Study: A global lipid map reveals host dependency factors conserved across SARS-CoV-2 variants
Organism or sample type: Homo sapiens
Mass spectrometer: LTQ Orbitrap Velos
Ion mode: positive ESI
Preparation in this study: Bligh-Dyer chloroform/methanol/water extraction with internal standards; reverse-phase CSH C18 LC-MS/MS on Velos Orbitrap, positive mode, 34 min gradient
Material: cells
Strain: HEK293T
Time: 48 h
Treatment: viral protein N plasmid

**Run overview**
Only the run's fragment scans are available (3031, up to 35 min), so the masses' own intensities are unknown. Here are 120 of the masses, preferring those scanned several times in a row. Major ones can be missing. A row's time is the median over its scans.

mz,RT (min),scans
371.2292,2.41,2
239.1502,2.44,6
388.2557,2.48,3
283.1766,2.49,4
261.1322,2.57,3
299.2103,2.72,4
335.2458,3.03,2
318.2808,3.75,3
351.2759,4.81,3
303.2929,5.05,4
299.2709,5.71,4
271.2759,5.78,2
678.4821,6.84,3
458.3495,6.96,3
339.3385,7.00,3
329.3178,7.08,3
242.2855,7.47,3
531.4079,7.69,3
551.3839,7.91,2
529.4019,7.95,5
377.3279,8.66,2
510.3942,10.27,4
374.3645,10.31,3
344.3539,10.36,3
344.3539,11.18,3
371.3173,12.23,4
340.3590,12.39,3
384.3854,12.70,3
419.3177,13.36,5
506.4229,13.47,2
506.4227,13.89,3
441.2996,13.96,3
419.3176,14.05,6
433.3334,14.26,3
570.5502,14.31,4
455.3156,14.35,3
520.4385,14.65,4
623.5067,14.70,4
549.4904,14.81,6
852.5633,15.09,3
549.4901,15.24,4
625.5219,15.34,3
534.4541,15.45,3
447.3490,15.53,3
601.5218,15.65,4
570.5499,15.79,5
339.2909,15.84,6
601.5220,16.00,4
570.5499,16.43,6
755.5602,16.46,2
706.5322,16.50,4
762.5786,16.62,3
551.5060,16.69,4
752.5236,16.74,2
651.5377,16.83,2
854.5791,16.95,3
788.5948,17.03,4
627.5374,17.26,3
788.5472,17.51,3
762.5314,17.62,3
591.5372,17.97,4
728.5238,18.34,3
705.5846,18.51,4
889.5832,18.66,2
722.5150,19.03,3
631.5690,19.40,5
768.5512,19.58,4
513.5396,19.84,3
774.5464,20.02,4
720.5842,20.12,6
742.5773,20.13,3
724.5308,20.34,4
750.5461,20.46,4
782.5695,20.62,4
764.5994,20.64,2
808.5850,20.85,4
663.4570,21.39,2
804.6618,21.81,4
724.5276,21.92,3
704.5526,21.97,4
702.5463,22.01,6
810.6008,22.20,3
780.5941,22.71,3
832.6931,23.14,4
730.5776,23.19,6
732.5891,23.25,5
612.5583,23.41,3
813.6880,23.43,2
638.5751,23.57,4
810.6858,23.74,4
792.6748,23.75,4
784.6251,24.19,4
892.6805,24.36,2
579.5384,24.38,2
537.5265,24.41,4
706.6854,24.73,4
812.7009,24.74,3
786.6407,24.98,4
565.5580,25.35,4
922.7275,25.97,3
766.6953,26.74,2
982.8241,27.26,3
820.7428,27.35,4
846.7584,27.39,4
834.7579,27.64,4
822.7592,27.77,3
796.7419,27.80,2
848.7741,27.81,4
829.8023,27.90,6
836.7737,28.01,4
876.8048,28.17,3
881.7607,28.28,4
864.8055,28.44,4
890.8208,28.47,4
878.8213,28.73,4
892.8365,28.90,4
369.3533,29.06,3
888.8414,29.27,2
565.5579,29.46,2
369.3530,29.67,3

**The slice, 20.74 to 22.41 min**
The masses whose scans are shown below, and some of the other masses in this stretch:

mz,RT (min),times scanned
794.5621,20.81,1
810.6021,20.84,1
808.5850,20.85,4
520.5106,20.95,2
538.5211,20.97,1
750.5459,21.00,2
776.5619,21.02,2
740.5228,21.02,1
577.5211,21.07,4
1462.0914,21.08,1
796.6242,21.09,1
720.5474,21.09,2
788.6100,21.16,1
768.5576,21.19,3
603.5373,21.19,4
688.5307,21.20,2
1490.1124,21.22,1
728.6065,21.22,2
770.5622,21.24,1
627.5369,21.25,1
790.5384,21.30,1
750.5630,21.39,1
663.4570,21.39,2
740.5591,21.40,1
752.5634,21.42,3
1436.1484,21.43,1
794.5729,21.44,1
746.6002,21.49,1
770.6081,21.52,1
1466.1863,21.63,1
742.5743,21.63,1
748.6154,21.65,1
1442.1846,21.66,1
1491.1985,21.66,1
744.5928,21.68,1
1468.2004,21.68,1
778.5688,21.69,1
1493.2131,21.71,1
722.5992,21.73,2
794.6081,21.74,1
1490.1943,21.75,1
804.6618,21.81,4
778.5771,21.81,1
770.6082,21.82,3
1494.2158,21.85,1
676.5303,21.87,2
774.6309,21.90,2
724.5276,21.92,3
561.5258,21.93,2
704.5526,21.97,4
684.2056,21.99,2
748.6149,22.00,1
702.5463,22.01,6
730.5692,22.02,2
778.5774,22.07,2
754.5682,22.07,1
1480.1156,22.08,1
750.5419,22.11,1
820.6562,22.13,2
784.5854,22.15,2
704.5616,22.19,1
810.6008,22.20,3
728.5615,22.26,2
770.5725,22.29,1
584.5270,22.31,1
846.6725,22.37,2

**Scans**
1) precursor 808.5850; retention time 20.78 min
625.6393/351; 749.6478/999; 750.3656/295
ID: The ion is C44H84NNaO8P+. This scan alone may not settle the call. Much of the strong signal is not assigned to this ion.

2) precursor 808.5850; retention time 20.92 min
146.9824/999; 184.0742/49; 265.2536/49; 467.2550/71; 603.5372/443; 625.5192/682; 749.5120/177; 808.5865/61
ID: Losses from the precursor: C3H9N to 749.5120. Ion formula probably C44H84NNaO8P+. This scan alone may not settle the call.

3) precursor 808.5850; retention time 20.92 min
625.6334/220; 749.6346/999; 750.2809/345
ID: Ion formula probably C44H84NNaO8P+. This scan alone may not settle the call. Much of the strong signal is not assigned to this ion.

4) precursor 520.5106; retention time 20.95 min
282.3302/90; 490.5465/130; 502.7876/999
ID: Reads as inorganic or metal-containing ion. This scan alone may not settle the call.

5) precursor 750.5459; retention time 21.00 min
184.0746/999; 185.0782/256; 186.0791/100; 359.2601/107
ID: Ion formula probably C43H77NO7P+.

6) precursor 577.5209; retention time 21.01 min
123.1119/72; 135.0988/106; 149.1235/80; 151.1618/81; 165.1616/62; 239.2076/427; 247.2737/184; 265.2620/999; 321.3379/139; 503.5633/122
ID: The ion is C37H69O4+. This scan alone may not settle the call. Much of the strong signal is not assigned to this ion.

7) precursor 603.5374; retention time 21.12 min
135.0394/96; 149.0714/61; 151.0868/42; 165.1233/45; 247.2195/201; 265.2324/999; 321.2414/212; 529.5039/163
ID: Ion formula probably C39H71O4+. This scan alone may not settle the call. Much of the strong signal is not assigned to this ion.

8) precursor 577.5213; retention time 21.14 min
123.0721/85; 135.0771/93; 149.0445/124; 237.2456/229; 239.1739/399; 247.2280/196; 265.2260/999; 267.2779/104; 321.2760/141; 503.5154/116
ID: The ion is C37H69O4+. This scan alone may not settle the call. Much of the strong signal is not assigned to this ion.

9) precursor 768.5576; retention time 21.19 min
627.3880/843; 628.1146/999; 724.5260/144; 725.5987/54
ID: Ion formula probably C43H79NO8P+. Much of the strong signal is not assigned to this ion.

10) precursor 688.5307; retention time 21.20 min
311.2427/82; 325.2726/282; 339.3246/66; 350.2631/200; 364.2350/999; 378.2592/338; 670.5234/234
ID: Ion formula probably C38H75NO7P+. This scan alone may not settle the call.

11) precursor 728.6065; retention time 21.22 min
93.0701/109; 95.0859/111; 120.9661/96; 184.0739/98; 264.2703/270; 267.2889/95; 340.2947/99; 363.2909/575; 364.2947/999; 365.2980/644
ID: Ion formula probably C42H82NO8+.

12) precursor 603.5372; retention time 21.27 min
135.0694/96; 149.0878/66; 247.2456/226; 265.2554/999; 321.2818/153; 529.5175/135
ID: The ion is C39H71O4+. This scan alone may not settle the call. Much of the strong signal is not assigned to this ion.

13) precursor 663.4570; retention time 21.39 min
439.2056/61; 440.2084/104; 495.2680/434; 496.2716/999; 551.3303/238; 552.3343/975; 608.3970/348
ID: [M+H]+ of C42H63O4P, probably Tris(2,4-di-tert-butylphenyl)phosphate, CC(C)(C)c1ccc(OP(=O)(Oc2ccc(C(C)(C)C)cc2C(C)(C)C)Oc2ccc(C(C)(C)C)cc2C(C)(C)C)c(C(C)(C)C)c1.

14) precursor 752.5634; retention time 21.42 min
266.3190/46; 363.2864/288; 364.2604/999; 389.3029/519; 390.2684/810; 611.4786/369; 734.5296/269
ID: Ion formula probably C43H79NO7P+. This scan alone may not settle the call.

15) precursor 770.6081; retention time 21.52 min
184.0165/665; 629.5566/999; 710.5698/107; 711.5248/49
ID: Ion formula probably C44H85NO7P+. This scan alone may not settle the call.

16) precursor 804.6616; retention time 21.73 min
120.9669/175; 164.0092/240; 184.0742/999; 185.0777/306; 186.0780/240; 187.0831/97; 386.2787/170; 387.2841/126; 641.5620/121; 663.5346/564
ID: Formula: undetermined. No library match.

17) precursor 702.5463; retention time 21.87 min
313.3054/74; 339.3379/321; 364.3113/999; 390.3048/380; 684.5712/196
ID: The ion is C39H77NO7P+. This scan alone may not settle the call.

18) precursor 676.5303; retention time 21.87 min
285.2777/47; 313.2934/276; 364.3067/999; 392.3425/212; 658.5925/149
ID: Ion formula probably C37H75NO7P+. This scan alone may not settle the call.

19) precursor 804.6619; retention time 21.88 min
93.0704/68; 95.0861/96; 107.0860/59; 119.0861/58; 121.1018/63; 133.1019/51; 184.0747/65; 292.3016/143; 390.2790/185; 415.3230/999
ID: Small ions: 121.1018 C9H13+, 119.0861 C9H11+, 107.0860 C8H11+, 95.0861 C7H11+, 93.0704 C7H9+. Formula: undetermined. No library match.

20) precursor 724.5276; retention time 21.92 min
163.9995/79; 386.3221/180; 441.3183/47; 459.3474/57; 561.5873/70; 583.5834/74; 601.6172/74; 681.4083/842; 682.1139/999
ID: The ion is C39H76NNaO7P+. This scan alone may not settle the call. Much of the strong signal is not assigned to this ion.

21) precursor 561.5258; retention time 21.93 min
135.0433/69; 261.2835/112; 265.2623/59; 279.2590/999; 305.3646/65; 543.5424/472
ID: Ion formula probably C37H69O3+. This scan alone may not settle the call. Much of the strong signal is not assigned to this ion.

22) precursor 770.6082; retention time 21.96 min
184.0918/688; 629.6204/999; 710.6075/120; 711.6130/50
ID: Ion formula probably C44H85NO7P+. This scan alone may not settle the call.

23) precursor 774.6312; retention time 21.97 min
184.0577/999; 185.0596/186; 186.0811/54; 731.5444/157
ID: Ion formula probably C44H87NO7P+. What was isolated is the M+2 isotope of that ion.

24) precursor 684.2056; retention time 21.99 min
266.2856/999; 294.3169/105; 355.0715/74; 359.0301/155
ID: Reads as siloxane background ion.

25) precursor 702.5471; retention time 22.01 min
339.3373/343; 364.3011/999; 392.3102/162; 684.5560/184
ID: The ion is C39H77NO7P+. This scan alone may not settle the call.

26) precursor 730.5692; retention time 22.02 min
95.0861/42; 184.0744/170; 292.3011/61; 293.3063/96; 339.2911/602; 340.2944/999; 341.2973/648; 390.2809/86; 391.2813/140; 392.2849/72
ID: Ion formula probably C41H79NO7P+. What was isolated is the M+2 isotope of that ion.

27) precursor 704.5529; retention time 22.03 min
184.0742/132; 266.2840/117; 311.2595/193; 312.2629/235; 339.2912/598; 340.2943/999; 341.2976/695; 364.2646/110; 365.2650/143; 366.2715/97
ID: Ion formula probably C39H77NO7P+. What was isolated is the M+2 isotope of that ion.

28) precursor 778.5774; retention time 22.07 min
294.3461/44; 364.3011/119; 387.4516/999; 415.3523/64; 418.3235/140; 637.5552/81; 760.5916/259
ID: Ion formula probably C45H81NO7P+. Much of the strong signal is not assigned to this ion.

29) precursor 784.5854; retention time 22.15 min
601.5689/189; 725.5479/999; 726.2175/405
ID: Tentatively the lipid PC 34:0 (C42H84NO8P, [M+Na]+).

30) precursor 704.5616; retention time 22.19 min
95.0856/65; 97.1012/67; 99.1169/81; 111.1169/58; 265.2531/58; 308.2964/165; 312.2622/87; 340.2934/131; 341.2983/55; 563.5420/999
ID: Ion C39H79NO7P+, likely [M+H]+ of C39H78NO7P; structure open.

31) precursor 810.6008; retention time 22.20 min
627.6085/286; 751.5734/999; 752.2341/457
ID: The ion is C44H86NNaO8P+. This scan alone may not settle the call. Much of the strong signal is not assigned to this ion.

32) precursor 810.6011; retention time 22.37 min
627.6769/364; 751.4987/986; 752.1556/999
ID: Ion formula probably C44H86NNaO8P+. This scan alone may not settle the call. Much of the strong signal is not assigned to this ion.

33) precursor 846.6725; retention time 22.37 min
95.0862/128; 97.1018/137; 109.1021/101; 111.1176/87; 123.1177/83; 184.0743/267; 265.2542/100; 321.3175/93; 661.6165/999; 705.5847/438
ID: Small ions: 123.1177 C9H15+, 111.1176 C8H15+, 109.1021 C8H13+, 97.1018 C7H13+, 95.0862 C7H11+. Formula: undetermined. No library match.

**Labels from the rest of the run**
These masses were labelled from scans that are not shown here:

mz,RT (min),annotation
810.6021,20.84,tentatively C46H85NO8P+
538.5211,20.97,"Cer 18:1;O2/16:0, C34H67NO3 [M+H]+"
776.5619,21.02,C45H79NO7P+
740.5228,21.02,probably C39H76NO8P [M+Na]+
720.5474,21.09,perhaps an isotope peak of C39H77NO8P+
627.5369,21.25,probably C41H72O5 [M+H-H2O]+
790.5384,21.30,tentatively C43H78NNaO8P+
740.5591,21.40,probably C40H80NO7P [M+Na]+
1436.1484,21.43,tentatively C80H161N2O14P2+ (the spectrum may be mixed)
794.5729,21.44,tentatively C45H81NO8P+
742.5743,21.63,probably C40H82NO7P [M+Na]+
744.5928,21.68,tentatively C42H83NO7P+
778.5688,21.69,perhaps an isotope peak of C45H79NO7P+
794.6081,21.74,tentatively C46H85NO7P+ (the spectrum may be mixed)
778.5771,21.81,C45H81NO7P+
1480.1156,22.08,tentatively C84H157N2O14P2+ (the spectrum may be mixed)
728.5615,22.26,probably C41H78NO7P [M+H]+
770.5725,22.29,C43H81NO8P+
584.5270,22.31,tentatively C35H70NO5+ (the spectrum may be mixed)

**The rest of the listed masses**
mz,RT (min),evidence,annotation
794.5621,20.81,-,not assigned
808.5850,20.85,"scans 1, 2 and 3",probably C44H84NNaO8P+ (the spectrum may be mixed)
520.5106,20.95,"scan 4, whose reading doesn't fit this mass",not assigned
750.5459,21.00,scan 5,tentatively C43H77NO7P+
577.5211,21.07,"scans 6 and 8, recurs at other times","probably C37H69O4+ (the spectrum may be mixed) (perhaps background, or a peak's tail)"
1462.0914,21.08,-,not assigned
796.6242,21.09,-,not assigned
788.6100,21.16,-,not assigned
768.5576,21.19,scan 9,tentatively C43H79NO8P+ (the spectrum may be mixed)
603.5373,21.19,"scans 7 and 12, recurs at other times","tentatively C39H71O4+ (the spectrum may be mixed) (perhaps background, or a peak's tail)"
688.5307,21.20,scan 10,tentatively C38H75NO7P+
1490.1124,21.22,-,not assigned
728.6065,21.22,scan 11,tentatively C42H82NO8+
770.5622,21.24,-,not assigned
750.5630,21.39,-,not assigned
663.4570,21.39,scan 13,"likely Tris(2,4-di-tert-butylphenyl)phosphate, C42H63O4P [M+H]+, usually a lab contaminant"
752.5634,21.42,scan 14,tentatively C43H79NO7P+
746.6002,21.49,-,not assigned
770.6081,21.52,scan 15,tentatively C44H85NO7P+
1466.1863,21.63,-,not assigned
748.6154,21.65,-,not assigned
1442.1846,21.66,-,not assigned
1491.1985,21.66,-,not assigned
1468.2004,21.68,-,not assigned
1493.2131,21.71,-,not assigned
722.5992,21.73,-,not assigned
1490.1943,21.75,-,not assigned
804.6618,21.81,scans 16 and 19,not assigned
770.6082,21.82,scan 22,tentatively C44H85NO7P+
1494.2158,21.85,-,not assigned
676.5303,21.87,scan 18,tentatively C37H75NO7P+
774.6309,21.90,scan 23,perhaps an isotope peak of C44H87NO7P+
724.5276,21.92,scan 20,probably C39H76NNaO7P+ (the spectrum may be mixed)
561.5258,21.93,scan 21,tentatively C37H69O3+ (the spectrum may be mixed)
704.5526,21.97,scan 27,perhaps an isotope peak of C39H77NO7P+
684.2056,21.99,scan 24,probably a siloxane background ion
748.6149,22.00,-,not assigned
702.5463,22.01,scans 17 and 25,probably C39H77NO7P+
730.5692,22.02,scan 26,perhaps an isotope peak of C41H79NO7P+
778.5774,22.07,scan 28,tentatively C45H81NO7P+ (the spectrum may be mixed)
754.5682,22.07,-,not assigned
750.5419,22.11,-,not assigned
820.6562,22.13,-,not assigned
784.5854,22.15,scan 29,"tentatively PC 34:0, C42H84NO8P [M+Na]+"
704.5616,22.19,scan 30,probably C39H78NO7P [M+H]+
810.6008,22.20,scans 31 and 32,probably C44H86NNaO8P+ (the spectrum may be mixed)
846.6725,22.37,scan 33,not assigned